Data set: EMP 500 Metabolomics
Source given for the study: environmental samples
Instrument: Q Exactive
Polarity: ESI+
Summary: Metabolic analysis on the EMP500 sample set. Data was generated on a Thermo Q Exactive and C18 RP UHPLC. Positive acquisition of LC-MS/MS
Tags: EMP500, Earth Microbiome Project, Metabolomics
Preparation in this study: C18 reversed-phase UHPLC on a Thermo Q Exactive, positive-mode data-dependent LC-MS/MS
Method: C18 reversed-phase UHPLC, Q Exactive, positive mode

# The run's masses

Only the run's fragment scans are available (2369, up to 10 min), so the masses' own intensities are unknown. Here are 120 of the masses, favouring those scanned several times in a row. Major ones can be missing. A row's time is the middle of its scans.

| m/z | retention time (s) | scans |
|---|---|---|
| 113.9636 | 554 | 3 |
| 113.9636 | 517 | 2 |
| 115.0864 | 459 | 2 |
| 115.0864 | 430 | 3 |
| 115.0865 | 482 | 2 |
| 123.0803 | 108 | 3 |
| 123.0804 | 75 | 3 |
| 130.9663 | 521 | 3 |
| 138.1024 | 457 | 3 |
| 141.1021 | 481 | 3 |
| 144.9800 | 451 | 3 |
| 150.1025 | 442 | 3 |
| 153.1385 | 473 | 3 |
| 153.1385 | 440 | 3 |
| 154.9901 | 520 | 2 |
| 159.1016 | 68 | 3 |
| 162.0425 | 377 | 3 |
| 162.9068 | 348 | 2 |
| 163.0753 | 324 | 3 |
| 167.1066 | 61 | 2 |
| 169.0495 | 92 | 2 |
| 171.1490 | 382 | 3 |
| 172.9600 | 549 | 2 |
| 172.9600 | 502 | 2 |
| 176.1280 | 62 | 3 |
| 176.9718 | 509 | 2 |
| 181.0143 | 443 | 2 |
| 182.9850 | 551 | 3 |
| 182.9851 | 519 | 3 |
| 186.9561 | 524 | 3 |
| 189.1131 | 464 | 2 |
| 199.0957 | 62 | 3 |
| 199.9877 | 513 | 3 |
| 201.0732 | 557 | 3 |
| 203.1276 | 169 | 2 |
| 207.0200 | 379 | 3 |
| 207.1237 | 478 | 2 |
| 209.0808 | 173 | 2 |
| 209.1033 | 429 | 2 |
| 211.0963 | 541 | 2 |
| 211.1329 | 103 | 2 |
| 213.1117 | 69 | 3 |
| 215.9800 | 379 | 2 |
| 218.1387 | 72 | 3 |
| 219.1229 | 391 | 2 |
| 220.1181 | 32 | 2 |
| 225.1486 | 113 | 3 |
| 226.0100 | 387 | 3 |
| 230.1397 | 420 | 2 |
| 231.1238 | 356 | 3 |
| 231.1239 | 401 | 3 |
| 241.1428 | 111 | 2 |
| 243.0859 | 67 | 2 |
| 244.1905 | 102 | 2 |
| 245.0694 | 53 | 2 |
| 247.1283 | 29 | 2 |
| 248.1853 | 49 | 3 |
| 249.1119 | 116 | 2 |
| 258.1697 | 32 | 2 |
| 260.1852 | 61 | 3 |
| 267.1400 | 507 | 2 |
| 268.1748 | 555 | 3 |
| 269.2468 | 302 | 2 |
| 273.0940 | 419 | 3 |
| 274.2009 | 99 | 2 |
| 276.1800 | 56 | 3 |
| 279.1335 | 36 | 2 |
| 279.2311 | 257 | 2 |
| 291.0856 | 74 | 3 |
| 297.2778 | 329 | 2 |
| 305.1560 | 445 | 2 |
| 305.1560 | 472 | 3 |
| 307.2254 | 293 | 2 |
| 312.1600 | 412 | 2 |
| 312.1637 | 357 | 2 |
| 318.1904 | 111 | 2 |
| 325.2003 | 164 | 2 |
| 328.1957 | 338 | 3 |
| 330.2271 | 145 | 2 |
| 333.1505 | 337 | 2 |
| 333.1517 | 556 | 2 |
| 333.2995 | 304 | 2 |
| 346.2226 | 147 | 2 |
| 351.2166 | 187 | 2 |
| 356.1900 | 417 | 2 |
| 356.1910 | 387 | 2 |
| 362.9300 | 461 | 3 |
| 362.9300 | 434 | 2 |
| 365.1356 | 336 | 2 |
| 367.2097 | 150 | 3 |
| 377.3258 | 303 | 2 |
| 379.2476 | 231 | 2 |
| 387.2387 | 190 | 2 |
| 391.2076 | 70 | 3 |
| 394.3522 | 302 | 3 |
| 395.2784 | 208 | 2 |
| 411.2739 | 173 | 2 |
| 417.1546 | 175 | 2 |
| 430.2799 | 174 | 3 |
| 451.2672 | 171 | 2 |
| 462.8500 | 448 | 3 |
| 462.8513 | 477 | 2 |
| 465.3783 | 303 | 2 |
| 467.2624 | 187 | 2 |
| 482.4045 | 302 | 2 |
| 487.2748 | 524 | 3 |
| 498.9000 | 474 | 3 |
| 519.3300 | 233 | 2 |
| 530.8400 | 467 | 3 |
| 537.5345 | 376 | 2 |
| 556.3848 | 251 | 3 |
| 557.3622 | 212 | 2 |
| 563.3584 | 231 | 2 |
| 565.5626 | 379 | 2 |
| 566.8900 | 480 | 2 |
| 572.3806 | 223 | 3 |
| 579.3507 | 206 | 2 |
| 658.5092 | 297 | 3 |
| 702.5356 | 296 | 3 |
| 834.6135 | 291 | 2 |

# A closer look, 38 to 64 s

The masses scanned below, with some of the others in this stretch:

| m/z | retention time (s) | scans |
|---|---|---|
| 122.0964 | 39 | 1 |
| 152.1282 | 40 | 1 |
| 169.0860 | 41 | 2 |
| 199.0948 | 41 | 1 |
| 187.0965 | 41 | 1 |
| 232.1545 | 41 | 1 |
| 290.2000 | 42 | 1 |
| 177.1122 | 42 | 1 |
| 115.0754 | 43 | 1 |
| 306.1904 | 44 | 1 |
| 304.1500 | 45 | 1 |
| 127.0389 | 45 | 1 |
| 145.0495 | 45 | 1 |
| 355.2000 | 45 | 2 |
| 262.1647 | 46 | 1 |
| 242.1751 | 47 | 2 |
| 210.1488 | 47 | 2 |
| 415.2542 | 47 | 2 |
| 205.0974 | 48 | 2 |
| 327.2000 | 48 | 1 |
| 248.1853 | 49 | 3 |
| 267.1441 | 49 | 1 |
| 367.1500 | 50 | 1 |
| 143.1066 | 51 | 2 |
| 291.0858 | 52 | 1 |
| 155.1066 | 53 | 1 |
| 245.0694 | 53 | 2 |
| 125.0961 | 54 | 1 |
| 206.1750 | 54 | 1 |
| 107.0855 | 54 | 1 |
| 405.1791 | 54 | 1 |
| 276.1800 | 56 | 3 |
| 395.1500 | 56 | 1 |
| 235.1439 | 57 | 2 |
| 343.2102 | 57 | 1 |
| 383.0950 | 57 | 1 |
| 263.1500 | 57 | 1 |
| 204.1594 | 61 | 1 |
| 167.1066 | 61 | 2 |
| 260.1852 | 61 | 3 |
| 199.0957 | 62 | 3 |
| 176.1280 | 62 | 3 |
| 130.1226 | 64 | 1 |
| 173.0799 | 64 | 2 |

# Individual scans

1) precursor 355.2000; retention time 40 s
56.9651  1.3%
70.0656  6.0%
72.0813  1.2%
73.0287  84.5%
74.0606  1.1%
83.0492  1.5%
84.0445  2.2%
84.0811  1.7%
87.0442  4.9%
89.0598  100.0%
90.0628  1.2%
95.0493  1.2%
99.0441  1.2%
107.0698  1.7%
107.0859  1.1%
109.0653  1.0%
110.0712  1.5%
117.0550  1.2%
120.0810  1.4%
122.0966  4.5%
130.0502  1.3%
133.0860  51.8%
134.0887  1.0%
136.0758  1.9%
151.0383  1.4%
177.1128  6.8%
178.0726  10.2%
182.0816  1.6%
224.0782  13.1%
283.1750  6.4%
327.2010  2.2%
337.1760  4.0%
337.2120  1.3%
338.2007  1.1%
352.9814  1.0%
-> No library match. No confident formula. By mass alone: 133.0860 C6H13O3+, 89.0598 C4H9O2+, 73.0287 C3H5O2+, 70.0656 C4H8N+. Possible markers: 133.0860 (polyethylene glycol unit), 89.0598 (polyethylene glycol unit).

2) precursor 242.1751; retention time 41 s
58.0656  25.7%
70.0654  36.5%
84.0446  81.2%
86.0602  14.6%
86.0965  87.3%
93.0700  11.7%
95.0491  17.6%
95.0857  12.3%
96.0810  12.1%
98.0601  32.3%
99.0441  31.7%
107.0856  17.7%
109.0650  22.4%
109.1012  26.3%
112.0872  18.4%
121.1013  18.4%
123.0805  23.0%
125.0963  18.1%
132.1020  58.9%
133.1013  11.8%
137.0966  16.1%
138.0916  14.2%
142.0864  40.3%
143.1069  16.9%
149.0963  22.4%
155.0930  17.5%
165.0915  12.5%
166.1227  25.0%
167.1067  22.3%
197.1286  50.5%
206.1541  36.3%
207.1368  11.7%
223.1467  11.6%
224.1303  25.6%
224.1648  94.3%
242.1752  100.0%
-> Likely formula C13H23NO3 ([M+H]+, ion C13H24NO3+). Confidence 0.84.
Assigned peaks: m/z 58.0656 C3H8N+; m/z 70.0654 C4H8N+; m/z 84.0446 C4H6NO+; m/z 86.0602 C4H8NO+; m/z 86.0965 C5H12N+; m/z 93.0700 C7H9+; m/z 95.0491 C6H7O+; m/z 95.0857 C7H11+; m/z 96.0810 C6H10N+; m/z 98.0601 C5H8NO+; m/z 99.0441 C5H7O2+; m/z 107.0856 C8H11+; m/z 109.0650 C7H9O+; m/z 109.1012 C8H13+; m/z 121.1013 C9H13+; m/z 123.0805 C8H11O+; m/z 125.0963 C8H13O+; m/z 132.1020 C6H14NO2+; m/z 133.1013 C10H13+; m/z 137.0966 C9H13O+; m/z 138.0916 C8H12NO+; m/z 142.0864 C7H12NO2+; m/z 143.1069 C8H15O2+ (C5H9NO lost); m/z 149.0963 C10H13O+; m/z 165.0915 C10H13O2+; m/z 166.1227 C10H16NO+ (C3H8O2 lost); m/z 167.1067 C10H15O2+ (C3H9NO lost); m/z 206.1541 C13H20NO+ (2 H2O lost); m/z 224.1648 C13H22NO2+ (H2O lost); m/z 242.1752 precursor
Candidates for C13H23NO3 [M+H]+, with the chance of each: 2-[[(E)-hept-2-enoyl]amino]-4-methylpentanoic acid, CCCCC=CC(=O)NC(CC(C)C)C(=O)O 0.13; something else 0.87

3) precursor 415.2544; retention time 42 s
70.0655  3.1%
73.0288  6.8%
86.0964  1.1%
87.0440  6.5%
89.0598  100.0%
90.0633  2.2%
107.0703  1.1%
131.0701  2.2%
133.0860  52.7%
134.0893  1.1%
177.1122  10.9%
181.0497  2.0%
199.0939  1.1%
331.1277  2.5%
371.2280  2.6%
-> Tentative: Nonaethylene glycol (C18H38O10, [M+H]+), C(COCCOCCOCCOCCO)OCCOCCOCCOCCO, or a close isomer.
Assigned peaks: m/z 87.0440 C4H7O2+; m/z 89.0598 C4H9O2+; m/z 107.0703 C4H11O3+; m/z 131.0701 C6H11O3+; m/z 133.0860 C6H13O3+; m/z 177.1122 C8H17O4+; m/z 371.2280 C16H35O9+ (C2H4O lost)

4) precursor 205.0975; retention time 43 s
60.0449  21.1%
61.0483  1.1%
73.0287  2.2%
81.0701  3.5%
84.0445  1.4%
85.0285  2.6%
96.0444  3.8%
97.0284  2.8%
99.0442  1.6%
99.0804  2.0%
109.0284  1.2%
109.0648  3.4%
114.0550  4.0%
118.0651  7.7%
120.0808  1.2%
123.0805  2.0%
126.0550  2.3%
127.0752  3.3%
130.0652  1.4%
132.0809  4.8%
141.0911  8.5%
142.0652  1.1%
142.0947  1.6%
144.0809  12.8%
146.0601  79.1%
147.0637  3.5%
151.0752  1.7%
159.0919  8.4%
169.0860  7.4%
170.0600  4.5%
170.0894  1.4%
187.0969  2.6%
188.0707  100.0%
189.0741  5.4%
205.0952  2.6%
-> Level 3: C11H12N2O2 | [M+H]+ | Tryptophan or isomer | NC(Cc1c[nH]c2ccccc12)C(=O)O The isomer O=C(O)CNCc1c[nH]c2ccccc12 fits about as well.
Assigned peaks: m/z 118.0651 C8H8N+ (C3H5NO2 lost); m/z 130.0652 C9H8N+ (C2H5NO2 lost); m/z 132.0809 C9H10N+ (C2H3NO2 lost); m/z 142.0652 C10H8N+ (CH5NO2 lost); m/z 144.0809 C10H10N+ (CH3NO2 lost); m/z 146.0601 C9H8NO+ (C2H5NO lost); m/z 159.0919 C10H11N2+ (CH2O2 lost); m/z 170.0600 C11H8NO+ (H2O + NH3 lost); m/z 188.0707 C11H10NO2+ (NH3 lost); m/z 205.0952 precursor

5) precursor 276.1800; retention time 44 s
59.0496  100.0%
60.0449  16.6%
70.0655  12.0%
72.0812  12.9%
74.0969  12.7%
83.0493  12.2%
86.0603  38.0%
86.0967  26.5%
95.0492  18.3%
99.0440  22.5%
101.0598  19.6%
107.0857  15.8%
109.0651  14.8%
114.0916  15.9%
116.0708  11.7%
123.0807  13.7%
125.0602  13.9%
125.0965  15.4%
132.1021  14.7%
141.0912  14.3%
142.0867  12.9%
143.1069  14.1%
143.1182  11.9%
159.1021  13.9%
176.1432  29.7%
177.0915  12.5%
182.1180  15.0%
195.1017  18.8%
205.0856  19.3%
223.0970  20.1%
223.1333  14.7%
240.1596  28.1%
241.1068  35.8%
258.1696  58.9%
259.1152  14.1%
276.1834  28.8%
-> Ion formula C13H26NO5+; adduct and structure open. Confidence 0.99.
Assigned peaks: m/z 59.0496 C3H7O+; m/z 60.0449 C2H6NO+; m/z 70.0655 C4H8N+; m/z 72.0812 C4H10N+; m/z 74.0969 C4H12N+; m/z 83.0493 C5H7O+; m/z 86.0603 C4H8NO+; m/z 86.0967 C5H12N+; m/z 95.0492 C6H7O+; m/z 99.0440 C5H7O2+; m/z 101.0598 C5H9O2+; m/z 107.0857 C8H11+; m/z 109.0651 C7H9O+; m/z 114.0916 C6H12NO+; m/z 116.0708 C5H10NO2+; m/z 123.0807 C8H11O+; m/z 125.0602 C7H9O2+; m/z 125.0965 C8H13O+; m/z 132.1021 C6H14NO2+; m/z 141.0912 C8H13O2+; m/z 142.0867 C7H12NO2+; m/z 143.1069 C8H15O2+; m/z 159.1021 C8H15O3+; m/z 176.1432 C12H18N+; m/z 177.0915 C11H13O2+; m/z 182.1180 C10H16NO2+; m/z 195.1017 C11H15O3+; m/z 223.1333 C13H19O3+ (2 H2O + NH3 lost); m/z 240.1596 C13H22NO3+ (2 H2O lost); m/z 258.1696 C13H24NO4+ (H2O lost); m/z 276.1834 precursor

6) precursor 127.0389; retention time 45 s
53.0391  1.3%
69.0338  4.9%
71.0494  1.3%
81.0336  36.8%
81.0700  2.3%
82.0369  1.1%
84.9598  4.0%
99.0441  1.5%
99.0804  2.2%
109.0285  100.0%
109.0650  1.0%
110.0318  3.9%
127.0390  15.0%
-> Ion formula C6H7O3+; adduct and structure open. Confidence 1.00.
Assigned peaks: m/z 69.0338 C4H5O+ (C2H2O2 lost); m/z 81.0336 C5H5O+ (CH2O2 lost); m/z 109.0285 C6H5O2+ (H2O lost); m/z 127.0390 precursor

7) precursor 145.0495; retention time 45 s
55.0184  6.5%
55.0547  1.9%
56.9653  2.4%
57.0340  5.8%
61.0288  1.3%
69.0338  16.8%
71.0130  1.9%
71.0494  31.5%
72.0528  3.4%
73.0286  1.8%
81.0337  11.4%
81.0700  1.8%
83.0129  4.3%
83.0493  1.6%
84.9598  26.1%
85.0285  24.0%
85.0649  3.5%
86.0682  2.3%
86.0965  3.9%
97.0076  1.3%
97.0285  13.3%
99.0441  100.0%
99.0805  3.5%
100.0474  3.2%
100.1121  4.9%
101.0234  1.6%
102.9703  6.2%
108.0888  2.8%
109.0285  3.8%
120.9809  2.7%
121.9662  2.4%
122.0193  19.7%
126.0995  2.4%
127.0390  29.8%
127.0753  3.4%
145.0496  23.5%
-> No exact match. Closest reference: Monomethyl glutaric acid, COC(=O)CCCC(=O)O ([M+H-H2O]+ 129.0546), shifted by +15.9949 (+O). Ion formula C6H9O4+. Treat the relationship as a lead only.
Assigned peaks: m/z 55.0184 C3H3O+ (C3H6O3 lost); m/z 55.0547 C4H7+ (C2H2O4 lost); m/z 57.0340 C3H5O+ (C3H4O3 lost); m/z 61.0288 C2H5O2+ (C4H4O2 lost); m/z 69.0338 C4H5O+ (C2H4O3 lost); m/z 71.0130 C3H3O2+ (C3H6O2 lost); m/z 71.0494 C4H7O+ (C2H2O3 lost); m/z 73.0286 C3H5O2+ (C3H4O2 lost); m/z 81.0337 C5H5O+ (CH2O2 + H2O lost); m/z 83.0493 C5H7O+ (CH2O3 lost); m/z 85.0285 C4H5O2+ (C2H4O2 lost); m/z 97.0285 C5H5O2+ (CH4O2 lost); m/z 99.0441 C5H7O2+ (CH2O2 lost); m/z 101.0234 C4H5O3+ (C2H4O lost); m/z 127.0390 C6H7O3+ (H2O lost); m/z 145.0496 precursor

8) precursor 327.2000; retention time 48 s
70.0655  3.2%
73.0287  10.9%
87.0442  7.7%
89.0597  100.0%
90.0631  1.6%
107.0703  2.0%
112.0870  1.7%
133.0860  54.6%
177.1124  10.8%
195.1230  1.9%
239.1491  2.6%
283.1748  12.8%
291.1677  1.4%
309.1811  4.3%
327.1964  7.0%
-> Likely heptaethylene glycol, OCCOCCOCCOCCOCCOCCOCCO (C14H30O8, [M+H]+). Confidence 0.74.
Assigned peaks: m/z 73.0287 C3H5O2+; m/z 87.0442 C4H7O2+; m/z 89.0597 C4H9O2+ from *CCOCCO; m/z 133.0860 C6H13O3+ from *CCOCCOCCO; m/z 177.1124 C8H17O4+ from *CCOCCOCCOCCO; m/z 283.1748 C12H27O7+ (C2H4O lost)
Candidates for C14H30O8 [M+H]+, with the chance of each: heptaethylene glycol, OCCOCCOCCOCCOCCOCCOCCO 0.74; something else 0.26

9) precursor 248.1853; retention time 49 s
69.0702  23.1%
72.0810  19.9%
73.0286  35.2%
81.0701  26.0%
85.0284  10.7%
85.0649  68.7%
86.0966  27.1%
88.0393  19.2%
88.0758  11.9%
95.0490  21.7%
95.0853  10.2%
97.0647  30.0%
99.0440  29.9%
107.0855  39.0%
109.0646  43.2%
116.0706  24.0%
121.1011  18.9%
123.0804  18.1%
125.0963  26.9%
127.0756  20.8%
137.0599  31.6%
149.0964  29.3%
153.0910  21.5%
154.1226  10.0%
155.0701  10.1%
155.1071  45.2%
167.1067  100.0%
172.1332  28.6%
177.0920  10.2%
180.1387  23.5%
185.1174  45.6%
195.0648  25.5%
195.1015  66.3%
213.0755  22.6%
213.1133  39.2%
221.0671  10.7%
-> Best ion formula, uncertain: C12H26NO4+. Confidence 0.73.
Assigned peaks: m/z 69.0702 C5H9+; m/z 72.0810 C4H10N+; m/z 73.0286 C3H5O2+; m/z 81.0701 C6H9+; m/z 85.0284 C4H5O2+; m/z 85.0649 C5H9O+; m/z 86.0966 C5H12N+; m/z 88.0393 C3H6NO2+; m/z 88.0758 C4H10NO+; m/z 95.0490 C6H7O+; m/z 95.0853 C7H11+; m/z 97.0647 C6H9O+; m/z 99.0440 C5H7O2+; m/z 107.0855 C8H11+; m/z 109.0646 C7H9O+; m/z 116.0706 C5H10NO2+; m/z 121.1011 C9H13+; m/z 123.0804 C8H11O+; m/z 125.0963 C8H13O+; m/z 127.0756 C7H11O2+; m/z 149.0964 C10H13O+; m/z 153.0910 C9H13O2+; m/z 154.1226 C9H16NO+; m/z 155.1071 C9H15O2+; m/z 167.1067 C10H15O2+; m/z 172.1332 C9H18NO2+ (C3H8O2 lost); m/z 180.1387 C11H18NO+; m/z 185.1174 C10H17O3+
Candidates for C12H22O4 [M+NH4]+, with the chance of each: ethyl 5-[(4S)-2,2-dimethyl-1,3-dioxolan-4-yl]pentanoate, CCOC(=O)CCCCC1COC(C)(C)O1 0.15; COC(=O)CC1OC1C(C)C(OC)C(C)C 0.04; something else 0.81

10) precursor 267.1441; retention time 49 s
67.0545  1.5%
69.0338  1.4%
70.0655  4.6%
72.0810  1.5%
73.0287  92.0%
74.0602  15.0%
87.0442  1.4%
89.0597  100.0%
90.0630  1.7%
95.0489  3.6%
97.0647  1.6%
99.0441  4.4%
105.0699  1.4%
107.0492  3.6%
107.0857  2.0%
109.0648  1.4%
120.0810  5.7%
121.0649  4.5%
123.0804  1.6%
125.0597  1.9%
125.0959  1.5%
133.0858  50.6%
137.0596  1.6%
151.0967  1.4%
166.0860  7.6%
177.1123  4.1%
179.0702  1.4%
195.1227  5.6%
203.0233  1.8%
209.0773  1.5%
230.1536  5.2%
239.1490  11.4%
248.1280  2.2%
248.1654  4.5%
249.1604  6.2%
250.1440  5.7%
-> Likely formula C11H22O7 ([M+H]+, ion C11H23O7+). Confidence 0.96.
Assigned peaks: m/z 73.0287 C3H5O2+; m/z 89.0597 C4H9O2+; m/z 99.0441 C5H7O2+; m/z 121.0649 C8H9O+; m/z 133.0858 C6H13O3+; m/z 177.1123 C8H17O4+ (C3H6O3 lost); m/z 195.1227 C8H19O5+ (C3H4O2 lost); m/z 239.1490 C10H23O6+ (CO lost)
Candidates for C11H22O7 [M+H]+, with the chance of each: O=COCCOCCOCCOCCOCCO (in silico) 0.22; something else 0.78

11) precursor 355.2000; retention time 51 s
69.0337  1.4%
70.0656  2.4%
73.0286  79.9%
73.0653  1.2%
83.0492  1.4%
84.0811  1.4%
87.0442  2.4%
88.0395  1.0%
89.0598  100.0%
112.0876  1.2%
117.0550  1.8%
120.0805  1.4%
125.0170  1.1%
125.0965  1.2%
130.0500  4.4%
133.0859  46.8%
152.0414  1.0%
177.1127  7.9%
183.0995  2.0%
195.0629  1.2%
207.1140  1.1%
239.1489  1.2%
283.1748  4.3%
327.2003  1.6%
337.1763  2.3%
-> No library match. No confident formula. By mass alone: 133.0859 C6H13O3+, 89.0598 C4H9O2+, 73.0286 C3H5O2+. Possible markers: 133.0859 (polyethylene glycol unit), 89.0598 (polyethylene glycol unit).

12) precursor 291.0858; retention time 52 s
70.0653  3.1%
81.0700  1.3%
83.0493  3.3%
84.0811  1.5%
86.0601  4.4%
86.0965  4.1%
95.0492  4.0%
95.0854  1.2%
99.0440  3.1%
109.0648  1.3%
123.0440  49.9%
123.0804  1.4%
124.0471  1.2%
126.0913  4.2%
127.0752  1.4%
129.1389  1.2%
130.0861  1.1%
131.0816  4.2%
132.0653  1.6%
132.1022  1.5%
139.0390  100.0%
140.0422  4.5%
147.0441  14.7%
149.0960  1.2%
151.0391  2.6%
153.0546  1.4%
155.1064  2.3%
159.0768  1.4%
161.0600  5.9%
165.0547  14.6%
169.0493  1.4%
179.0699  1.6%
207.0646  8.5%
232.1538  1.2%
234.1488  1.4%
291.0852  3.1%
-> Level 2: epicatechin | C15H14O6 | [M+H]+ | Oc1cc(O)c2c(c1)OC(c1ccc(O)c(O)c1)C(O)C2 The spectrum does not separate it from 3`,4,4`,5,7-Pentahydroxyflavan (Oc1cc(O)c2c(c1)OC(c1ccc(O)c(O)c1)CC2O).
Assigned peaks: m/z 95.0492 C6H7O+; m/z 123.0440 C7H7O2+; m/z 139.0390 C7H7O3+; m/z 147.0441 C9H7O2+; m/z 151.0391 C8H7O3+; m/z 161.0600 C10H9O2+; m/z 165.0547 C9H9O3+; m/z 169.0493 C8H9O4+; m/z 179.0699 C10H11O3+; m/z 207.0646 C11H11O4+ (C4H4O2 lost); m/z 291.0852 precursor

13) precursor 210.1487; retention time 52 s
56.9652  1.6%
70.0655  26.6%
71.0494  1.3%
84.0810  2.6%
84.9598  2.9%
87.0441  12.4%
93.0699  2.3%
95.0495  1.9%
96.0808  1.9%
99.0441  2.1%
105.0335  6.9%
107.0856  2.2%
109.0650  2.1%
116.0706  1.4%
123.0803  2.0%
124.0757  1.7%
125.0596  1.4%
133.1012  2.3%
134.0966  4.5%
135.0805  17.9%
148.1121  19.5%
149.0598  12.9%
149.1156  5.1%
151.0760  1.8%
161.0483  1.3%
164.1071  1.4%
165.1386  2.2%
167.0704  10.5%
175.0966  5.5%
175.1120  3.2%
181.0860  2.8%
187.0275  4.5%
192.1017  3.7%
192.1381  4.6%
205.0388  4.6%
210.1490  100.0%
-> Likely formula C12H19NO2 ([M+H]+, ion C12H20NO2+). Confidence 0.77.
Assigned peaks: m/z 70.0655 C4H8N+; m/z 71.0494 C4H7O+; m/z 84.0810 C5H10N+; m/z 87.0441 C4H7O2+; m/z 93.0699 C7H9+; m/z 95.0495 C6H7O+; m/z 96.0808 C6H10N+; m/z 99.0441 C5H7O2+; m/z 105.0335 C7H5O+; m/z 107.0856 C8H11+; m/z 109.0650 C7H9O+; m/z 116.0706 C5H10NO2+ (C7H10 lost); m/z 123.0803 C8H11O+ (C4H9NO lost); m/z 124.0757 C7H10NO+ (C5H10O lost); m/z 125.0596 C7H9O2+ (C5H11N lost); m/z 133.1012 C10H13+ (C2H7NO2 lost); m/z 134.0966 C9H12N+ (C3H8O2 lost); m/z 135.0805 C9H11O+ (C3H9NO lost); m/z 148.1121 C10H14N+ (C2H6O2 lost); m/z 151.0760 C9H11O2+ (C3H9N lost); m/z 164.1071 C10H14NO+ (C2H6O lost); m/z 175.1120 C12H15O+ (H2O + NH3 lost); m/z 192.1381 C12H18NO+ (H2O lost); m/z 210.1490 precursor

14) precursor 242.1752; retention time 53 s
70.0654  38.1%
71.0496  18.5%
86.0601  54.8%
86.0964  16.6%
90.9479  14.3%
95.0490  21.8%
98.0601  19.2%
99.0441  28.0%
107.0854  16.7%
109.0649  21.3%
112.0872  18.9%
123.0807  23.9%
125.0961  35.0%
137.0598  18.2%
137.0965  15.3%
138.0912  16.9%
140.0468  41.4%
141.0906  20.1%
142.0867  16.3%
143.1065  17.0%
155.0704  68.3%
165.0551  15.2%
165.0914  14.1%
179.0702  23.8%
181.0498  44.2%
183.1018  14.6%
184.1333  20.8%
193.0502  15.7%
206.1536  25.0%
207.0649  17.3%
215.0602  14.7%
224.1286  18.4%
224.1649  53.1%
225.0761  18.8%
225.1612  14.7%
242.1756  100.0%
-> Ion formula C13H24NO3+; adduct and structure open. Confidence 0.92.
Assigned peaks: m/z 70.0654 C4H8N+; m/z 71.0496 C4H7O+; m/z 86.0601 C4H8NO+; m/z 86.0964 C5H12N+; m/z 95.0490 C6H7O+; m/z 98.0601 C5H8NO+; m/z 99.0441 C5H7O2+; m/z 107.0854 C8H11+; m/z 109.0649 C7H9O+; m/z 123.0807 C8H11O+; m/z 125.0961 C8H13O+; m/z 137.0965 C9H13O+; m/z 138.0912 C8H12NO+; m/z 140.0468 C7H8O3+•; m/z 141.0906 C8H13O2+; m/z 142.0867 C7H12NO2+; m/z 143.1065 C8H15O2+ (C5H9NO lost); m/z 155.0704 C8H11O3+ (C5H13N lost); m/z 165.0914 C10H13O2+; m/z 183.1018 C10H15O3+ (C3H9N lost); m/z 184.1333 C10H18NO2+ (C3H6O lost); m/z 206.1536 C13H20NO+ (2 H2O lost); m/z 224.1649 C13H22NO2+ (H2O lost); m/z 242.1756 precursor

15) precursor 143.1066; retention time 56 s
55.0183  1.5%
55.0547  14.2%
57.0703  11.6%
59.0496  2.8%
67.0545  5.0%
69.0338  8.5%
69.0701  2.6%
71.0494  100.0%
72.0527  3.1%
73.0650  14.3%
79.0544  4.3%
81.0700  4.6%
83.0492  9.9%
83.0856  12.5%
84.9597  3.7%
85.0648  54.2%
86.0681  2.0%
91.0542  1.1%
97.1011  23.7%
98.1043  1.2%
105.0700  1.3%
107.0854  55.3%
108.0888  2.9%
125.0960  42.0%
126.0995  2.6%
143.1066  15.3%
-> Ion formula C8H15O2+; adduct and structure open. Confidence 1.00.
Assigned peaks: m/z 55.0547 C4H7+ (C4H8O2 lost); m/z 57.0703 C4H9+ (C4H6O2 lost); m/z 67.0545 C5H7+ (C3H8O2 lost); m/z 69.0338 C4H5O+ (C4H10O lost); m/z 71.0494 C4H7O+ (C4H8O lost); m/z 73.0650 C4H9O+ (C4H6O lost); m/z 79.0544 C6H7+; m/z 81.0700 C6H9+ (C2H6O2 lost); m/z 83.0492 C5H7O+ (C3H8O lost); m/z 83.0856 C6H11+ (C2H4O2 lost); m/z 85.0648 C5H9O+ (C3H6O lost); m/z 97.1011 C7H13+ (CH2O2 lost); m/z 107.0854 C8H11+ (2 H2O lost); m/z 125.0960 C8H13O+ (H2O lost); m/z 143.1066 precursor

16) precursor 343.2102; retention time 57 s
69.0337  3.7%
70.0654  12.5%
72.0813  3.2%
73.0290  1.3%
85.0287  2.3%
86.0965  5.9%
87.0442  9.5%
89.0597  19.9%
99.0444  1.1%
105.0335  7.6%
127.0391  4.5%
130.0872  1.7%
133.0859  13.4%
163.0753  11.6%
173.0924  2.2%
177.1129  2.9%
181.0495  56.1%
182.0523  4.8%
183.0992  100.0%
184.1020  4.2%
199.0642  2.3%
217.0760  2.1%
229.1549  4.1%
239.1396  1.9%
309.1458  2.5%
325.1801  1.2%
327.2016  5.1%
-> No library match. No confident formula. By mass alone: 133.0859 C6H13O3+, 89.0597 C4H9O2+, 87.0442 C4H7O2+, 86.0965 C5H12N+, 70.0654 C4H8N+. Possible markers: 89.0597 (polyethylene glycol unit).

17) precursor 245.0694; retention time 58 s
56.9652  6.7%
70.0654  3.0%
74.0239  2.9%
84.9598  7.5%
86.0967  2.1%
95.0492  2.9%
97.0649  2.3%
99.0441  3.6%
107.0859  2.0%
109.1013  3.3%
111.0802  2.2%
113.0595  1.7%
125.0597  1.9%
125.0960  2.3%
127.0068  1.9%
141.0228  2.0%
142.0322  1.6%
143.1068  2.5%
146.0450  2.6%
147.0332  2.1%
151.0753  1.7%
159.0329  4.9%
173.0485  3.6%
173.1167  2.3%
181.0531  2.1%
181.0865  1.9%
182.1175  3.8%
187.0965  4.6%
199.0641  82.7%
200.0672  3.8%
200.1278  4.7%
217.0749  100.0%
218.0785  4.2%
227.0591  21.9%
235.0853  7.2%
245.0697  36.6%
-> Reads as metal adduct ion. Confidence 0.85.

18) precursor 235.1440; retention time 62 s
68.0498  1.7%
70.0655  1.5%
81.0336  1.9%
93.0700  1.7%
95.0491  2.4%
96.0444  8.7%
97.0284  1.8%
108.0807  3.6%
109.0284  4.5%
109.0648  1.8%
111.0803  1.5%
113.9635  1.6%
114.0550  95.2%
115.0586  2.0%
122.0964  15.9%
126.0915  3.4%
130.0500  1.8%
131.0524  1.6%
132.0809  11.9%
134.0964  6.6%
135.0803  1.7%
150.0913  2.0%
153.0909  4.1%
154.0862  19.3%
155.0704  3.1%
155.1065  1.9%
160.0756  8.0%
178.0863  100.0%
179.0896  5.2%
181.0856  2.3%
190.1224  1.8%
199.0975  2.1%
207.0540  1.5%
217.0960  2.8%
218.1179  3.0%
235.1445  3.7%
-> Best ion formula, uncertain: C13H19N2O2+. Confidence 0.84.
Assigned peaks: m/z 96.0444 C5H6NO+; m/z 109.0284 C6H5O2+; m/z 114.0550 C5H8NO2+; m/z 122.0964 C8H12N+; m/z 132.0809 C9H10N+; m/z 134.0964 C9H12N+; m/z 153.0909 C9H13O2+ (C4H6N2 lost); m/z 154.0862 C8H12NO2+ (C5H7N lost); m/z 160.0756 C10H10NO+ (C3H9NO lost); m/z 178.0863 C10H12NO2+ (C3H7N lost); m/z 235.1445 precursor

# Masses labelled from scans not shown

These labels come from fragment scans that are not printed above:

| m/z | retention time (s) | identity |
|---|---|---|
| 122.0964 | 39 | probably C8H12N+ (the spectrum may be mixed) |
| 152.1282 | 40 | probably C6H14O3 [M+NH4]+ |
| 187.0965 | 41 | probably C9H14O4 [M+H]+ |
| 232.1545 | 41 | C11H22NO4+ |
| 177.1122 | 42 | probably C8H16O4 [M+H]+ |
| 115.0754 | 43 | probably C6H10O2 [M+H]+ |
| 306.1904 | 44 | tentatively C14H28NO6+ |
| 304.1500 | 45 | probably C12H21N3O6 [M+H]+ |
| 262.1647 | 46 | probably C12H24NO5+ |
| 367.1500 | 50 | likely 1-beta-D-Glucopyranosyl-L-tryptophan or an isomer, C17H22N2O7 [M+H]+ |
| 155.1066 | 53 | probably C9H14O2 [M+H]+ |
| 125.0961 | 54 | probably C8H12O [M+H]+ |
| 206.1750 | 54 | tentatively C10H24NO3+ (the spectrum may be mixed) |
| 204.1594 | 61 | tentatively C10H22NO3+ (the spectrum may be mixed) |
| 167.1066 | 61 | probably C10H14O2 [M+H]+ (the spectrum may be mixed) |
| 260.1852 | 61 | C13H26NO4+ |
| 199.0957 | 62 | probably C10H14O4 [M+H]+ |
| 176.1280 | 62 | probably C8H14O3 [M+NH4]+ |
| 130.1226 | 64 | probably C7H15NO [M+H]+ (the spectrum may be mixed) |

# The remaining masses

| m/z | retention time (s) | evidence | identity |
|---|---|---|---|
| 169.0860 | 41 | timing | probably [M+H-H2O]+ of the molecule that gives 187.0965 (C9H14O4) |
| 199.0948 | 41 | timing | probably [M+Na]+ of the molecule that gives 177.1122 (C8H16O4) |
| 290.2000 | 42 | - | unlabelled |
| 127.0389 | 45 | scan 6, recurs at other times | C6H7O3+ (perhaps background, or a peak's tail) |
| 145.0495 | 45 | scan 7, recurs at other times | C6H9O4+ (perhaps background, or a peak's tail) |
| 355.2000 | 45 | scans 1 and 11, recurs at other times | unlabelled (perhaps background, or a peak's tail) |
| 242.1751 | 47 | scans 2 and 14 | probably C13H23NO3 [M+H]+ |
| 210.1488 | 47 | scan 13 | probably C12H19NO2 [M+H]+ |
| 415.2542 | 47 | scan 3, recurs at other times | tentatively Nonaethylene glycol or an isomer, C18H38O10 [M+H]+, usually a lab contaminant (perhaps background, or a peak's tail) |
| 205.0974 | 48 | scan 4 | tentatively Tryptophan or an isomer, C11H12N2O2 [M+H]+ |
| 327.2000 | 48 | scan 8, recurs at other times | likely heptaethylene glycol, C14H30O8 [M+H]+, usually a lab contaminant (perhaps background, or a peak's tail) |
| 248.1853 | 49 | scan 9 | tentatively C12H26NO4+ |
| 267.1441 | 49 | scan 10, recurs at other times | probably C11H22O7 [M+H]+ (perhaps background, or a peak's tail) |
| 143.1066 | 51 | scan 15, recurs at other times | C8H15O2+ (perhaps background, or a peak's tail) |
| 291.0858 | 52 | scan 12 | putatively epicatechin or an isomer, C15H14O6 [M+H]+ |
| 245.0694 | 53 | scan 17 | probably a metal adduct ion |
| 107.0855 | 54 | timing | probably [M+H-H2O]+ of the molecule that gives 125.0961 (C8H12O) |
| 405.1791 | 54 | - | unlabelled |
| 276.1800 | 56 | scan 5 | C13H26NO5+ |
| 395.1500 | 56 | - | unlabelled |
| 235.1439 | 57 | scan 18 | tentatively C13H19N2O2+ |
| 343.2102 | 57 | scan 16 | unlabelled |
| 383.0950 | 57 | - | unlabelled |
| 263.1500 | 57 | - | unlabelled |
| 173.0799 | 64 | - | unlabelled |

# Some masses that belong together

- At 41 s, 2 masses probably come from one molecule, C9H14O4: 187.0965 [M+H]+ and 169.0860 [M+H-H2O]+.
- At 42 s, 2 masses probably come from one molecule, C8H16O4: 177.1122 [M+H]+ and 199.0948 [M+Na]+.
- At 54 s, 2 masses probably come from one molecule, C8H12O: 125.0961 [M+H]+ and 107.0855 [M+H-H2O]+.